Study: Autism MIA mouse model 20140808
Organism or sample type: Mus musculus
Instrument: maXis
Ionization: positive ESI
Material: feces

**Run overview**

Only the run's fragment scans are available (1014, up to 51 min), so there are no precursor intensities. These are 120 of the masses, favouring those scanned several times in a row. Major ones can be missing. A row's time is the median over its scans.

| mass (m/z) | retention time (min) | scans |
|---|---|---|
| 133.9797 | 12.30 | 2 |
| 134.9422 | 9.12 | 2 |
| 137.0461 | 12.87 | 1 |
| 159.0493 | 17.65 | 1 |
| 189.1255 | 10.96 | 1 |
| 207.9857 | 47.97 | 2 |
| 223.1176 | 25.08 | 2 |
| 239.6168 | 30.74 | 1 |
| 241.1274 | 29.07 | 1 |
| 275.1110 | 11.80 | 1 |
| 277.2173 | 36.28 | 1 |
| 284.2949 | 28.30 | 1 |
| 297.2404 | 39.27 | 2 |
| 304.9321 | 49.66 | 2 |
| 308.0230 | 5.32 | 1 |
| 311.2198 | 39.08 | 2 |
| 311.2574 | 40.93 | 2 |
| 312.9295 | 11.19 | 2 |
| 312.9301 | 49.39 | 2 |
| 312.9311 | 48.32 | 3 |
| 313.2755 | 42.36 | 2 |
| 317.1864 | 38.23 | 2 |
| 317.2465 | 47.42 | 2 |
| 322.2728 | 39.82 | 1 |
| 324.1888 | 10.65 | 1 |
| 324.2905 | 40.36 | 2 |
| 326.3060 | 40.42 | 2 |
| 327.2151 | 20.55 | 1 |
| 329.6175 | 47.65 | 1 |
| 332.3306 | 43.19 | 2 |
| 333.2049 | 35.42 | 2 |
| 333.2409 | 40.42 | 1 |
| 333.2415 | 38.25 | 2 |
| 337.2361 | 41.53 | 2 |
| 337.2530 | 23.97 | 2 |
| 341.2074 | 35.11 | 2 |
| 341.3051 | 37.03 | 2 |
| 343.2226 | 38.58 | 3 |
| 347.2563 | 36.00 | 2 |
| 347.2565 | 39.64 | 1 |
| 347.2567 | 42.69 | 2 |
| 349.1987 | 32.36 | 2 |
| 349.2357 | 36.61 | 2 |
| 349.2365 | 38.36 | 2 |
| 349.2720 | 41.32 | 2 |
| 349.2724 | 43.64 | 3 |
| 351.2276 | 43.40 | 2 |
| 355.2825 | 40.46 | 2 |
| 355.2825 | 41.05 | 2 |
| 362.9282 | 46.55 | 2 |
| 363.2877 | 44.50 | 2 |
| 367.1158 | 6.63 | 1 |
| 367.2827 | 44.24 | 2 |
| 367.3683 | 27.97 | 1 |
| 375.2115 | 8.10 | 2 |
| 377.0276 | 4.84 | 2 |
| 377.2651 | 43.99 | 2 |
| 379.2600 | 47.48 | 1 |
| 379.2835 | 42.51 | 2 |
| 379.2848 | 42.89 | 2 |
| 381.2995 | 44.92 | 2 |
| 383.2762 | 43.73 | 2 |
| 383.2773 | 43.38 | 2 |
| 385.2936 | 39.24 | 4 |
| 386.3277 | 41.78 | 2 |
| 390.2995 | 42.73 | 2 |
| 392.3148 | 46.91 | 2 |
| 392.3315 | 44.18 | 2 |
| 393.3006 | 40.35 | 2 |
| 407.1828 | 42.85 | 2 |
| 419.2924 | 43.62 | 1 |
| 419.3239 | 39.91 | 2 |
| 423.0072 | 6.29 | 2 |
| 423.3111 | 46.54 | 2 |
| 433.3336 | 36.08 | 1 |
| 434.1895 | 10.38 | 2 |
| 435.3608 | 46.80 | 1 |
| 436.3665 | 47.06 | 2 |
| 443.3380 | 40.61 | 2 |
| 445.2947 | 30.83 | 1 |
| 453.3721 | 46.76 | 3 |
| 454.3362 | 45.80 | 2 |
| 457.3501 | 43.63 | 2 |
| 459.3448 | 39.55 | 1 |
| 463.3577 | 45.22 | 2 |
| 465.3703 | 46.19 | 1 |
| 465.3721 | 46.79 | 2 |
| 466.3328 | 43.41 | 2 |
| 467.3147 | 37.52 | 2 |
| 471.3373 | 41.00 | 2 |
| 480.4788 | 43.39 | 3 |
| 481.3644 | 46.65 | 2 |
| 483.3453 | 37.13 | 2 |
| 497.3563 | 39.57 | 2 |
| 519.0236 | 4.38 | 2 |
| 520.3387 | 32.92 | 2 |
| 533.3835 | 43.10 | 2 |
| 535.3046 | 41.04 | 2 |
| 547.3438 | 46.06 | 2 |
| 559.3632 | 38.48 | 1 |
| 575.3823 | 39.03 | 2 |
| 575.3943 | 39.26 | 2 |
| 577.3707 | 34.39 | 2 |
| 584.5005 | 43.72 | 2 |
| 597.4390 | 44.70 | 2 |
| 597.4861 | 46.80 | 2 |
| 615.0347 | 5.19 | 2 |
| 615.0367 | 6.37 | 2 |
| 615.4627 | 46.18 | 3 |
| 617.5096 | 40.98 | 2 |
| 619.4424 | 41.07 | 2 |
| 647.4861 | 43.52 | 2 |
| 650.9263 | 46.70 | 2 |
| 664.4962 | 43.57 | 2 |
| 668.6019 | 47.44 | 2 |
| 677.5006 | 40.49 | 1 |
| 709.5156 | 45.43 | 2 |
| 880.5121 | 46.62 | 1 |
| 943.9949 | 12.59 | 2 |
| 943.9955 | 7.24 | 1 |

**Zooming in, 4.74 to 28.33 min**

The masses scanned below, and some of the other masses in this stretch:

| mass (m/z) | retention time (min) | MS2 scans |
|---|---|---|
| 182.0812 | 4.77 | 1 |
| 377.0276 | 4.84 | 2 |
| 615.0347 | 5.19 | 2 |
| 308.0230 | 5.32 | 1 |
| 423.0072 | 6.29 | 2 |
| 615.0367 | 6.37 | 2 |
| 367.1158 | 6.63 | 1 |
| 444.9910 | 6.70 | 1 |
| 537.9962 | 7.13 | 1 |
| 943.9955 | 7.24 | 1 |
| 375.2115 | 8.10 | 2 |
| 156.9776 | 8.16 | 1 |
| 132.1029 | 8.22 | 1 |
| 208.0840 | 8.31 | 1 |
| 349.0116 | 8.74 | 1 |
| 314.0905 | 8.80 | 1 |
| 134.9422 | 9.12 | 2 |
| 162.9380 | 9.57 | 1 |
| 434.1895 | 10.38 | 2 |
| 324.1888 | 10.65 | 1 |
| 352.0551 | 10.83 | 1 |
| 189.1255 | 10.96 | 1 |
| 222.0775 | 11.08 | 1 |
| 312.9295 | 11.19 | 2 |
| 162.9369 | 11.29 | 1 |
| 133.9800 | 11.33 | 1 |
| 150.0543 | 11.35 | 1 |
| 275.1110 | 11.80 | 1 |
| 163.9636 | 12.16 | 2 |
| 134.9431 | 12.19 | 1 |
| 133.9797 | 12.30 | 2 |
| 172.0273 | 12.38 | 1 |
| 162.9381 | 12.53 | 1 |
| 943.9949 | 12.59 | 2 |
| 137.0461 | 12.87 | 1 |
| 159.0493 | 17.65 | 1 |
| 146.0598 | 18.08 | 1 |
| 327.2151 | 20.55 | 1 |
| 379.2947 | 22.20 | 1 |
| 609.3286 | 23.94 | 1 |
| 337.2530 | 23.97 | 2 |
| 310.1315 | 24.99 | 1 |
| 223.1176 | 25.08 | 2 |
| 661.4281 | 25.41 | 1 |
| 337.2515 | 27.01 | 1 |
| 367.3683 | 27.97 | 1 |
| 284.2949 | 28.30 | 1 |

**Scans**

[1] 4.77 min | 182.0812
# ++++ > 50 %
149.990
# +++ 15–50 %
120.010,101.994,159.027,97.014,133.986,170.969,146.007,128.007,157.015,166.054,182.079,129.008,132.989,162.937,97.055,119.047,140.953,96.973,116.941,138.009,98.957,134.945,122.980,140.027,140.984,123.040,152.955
Tentative composition C9H12NO3+. Some main peaks are unassigned, so the spectrum may be mixed.

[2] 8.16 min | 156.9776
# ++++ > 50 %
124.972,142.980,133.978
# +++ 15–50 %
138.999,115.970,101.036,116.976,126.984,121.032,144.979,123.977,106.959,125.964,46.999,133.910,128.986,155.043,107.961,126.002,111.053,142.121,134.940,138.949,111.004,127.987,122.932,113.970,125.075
Reads as inorganic or metal-containing ion.

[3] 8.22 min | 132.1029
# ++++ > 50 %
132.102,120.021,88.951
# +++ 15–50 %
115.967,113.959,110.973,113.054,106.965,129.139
Tentative composition C6H14NO2+. A better scan would help confirm this. Some main peaks are unassigned, so the spectrum may be mixed.

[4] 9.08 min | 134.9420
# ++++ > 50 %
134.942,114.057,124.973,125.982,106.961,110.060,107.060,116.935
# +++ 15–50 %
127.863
Reads as inorganic or metal-containing ion.

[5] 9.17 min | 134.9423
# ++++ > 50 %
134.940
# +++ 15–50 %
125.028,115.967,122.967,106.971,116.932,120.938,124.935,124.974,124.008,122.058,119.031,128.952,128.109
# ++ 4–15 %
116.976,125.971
Reads as inorganic or metal-containing ion.

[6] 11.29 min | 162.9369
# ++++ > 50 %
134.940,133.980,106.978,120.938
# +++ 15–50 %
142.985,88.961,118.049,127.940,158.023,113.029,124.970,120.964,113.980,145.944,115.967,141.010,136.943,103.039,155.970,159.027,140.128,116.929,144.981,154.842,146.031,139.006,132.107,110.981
Reads as inorganic or metal-containing ion.

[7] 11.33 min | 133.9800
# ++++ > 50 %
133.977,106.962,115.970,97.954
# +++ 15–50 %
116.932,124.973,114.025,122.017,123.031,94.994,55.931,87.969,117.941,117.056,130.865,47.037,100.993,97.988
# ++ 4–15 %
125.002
Reads as inorganic or metal-containing ion.

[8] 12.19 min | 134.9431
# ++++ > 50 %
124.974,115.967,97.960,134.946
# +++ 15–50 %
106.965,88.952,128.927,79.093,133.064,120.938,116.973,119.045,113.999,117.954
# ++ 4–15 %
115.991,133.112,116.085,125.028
Reads as inorganic or metal-containing ion.

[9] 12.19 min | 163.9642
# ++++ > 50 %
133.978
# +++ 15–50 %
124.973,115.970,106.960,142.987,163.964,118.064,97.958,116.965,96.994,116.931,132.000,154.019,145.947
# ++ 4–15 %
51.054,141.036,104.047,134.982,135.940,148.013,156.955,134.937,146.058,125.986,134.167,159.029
Reads as inorganic or metal-containing ion.

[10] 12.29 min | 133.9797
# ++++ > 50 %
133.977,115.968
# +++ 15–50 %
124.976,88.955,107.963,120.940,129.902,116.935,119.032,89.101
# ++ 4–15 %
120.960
Reads as inorganic or metal-containing ion.

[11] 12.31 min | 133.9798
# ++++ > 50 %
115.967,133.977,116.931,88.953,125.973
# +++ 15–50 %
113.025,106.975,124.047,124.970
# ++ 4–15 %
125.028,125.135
Reads as inorganic or metal-containing ion.

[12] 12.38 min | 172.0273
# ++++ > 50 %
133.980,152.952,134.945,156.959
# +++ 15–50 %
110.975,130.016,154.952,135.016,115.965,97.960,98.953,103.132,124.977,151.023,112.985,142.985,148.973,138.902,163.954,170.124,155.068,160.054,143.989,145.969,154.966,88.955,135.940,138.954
Reads as inorganic or metal-containing ion.

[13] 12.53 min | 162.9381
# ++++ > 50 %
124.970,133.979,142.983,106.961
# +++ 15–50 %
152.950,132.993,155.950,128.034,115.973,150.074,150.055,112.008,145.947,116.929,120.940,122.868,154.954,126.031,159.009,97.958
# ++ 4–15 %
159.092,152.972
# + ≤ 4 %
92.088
Reads as inorganic or metal-containing ion.

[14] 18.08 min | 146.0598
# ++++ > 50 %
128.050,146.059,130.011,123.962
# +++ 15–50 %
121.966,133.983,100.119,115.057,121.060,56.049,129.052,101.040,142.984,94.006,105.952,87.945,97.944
Tentative composition C9H8NO+. Some main peaks are unassigned, so the spectrum may be mixed.

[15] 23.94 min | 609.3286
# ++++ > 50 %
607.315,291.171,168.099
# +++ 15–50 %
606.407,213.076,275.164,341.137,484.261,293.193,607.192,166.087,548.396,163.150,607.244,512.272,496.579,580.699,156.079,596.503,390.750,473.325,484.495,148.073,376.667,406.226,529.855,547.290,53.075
Tentative composition C33H45N4O7+. The call may need more than this one scan.

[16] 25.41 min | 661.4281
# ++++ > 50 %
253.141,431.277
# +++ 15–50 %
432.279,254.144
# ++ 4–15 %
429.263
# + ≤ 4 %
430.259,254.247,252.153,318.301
Tentative composition C36H62NaO9+.
Peak assignments:
253.141 C12H22NaO4+
429.263 C24H38NaO5+

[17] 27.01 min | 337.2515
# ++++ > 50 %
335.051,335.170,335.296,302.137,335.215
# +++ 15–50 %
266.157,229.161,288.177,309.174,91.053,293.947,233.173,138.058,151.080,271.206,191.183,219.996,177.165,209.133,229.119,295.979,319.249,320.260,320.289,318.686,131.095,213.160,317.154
Tentative composition C24H33O+. The call may need more than this one scan. Some main peaks are unassigned, so the spectrum may be mixed.

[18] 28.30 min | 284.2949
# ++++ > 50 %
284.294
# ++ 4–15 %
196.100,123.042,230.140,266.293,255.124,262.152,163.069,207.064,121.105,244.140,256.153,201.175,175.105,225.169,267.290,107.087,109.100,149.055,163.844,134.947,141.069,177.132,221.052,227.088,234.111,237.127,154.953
Tentative composition C18H38NO+.

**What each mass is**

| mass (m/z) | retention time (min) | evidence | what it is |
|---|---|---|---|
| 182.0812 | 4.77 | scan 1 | tentatively C9H12NO3+ (the spectrum may be mixed) |
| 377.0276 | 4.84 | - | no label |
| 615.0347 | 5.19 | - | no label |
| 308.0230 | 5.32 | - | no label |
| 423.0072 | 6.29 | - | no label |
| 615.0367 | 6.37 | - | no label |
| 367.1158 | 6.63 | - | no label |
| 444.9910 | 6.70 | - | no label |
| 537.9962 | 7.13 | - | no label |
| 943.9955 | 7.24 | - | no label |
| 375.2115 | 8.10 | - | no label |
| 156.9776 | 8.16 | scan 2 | probably an inorganic or metal-containing ion |
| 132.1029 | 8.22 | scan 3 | tentatively C6H14NO2+ (the spectrum may be mixed) |
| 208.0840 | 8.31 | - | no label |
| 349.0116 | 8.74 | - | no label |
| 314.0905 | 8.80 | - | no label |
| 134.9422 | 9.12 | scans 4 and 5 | probably an inorganic or metal-containing ion |
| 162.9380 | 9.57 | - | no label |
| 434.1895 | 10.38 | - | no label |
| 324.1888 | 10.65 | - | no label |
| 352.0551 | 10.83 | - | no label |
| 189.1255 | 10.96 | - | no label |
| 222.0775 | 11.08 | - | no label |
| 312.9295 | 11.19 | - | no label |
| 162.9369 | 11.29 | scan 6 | probably an inorganic or metal-containing ion |
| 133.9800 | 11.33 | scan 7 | probably an inorganic or metal-containing ion |
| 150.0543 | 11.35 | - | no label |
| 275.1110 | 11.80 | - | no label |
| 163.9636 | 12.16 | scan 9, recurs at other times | probably an inorganic or metal-containing ion (perhaps background, or a peak's tail) |
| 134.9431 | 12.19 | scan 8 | probably an inorganic or metal-containing ion |
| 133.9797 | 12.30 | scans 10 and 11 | probably an inorganic or metal-containing ion |
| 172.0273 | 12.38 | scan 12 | probably an inorganic or metal-containing ion |
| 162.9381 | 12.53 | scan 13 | probably an inorganic or metal-containing ion |
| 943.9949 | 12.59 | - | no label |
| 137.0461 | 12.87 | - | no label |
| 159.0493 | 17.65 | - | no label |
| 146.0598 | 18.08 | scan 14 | tentatively C9H8NO+ (the spectrum may be mixed) |
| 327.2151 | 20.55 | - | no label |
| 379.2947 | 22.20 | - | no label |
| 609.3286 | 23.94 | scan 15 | tentatively C33H45N4O7+ |
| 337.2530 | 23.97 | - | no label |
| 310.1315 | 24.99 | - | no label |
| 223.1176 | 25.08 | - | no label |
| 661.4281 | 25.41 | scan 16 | tentatively C36H62NaO9+ |
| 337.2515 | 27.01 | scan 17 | tentatively C24H33O+ (the spectrum may be mixed) |
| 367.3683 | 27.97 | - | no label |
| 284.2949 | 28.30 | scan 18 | tentatively C18H38NO+ |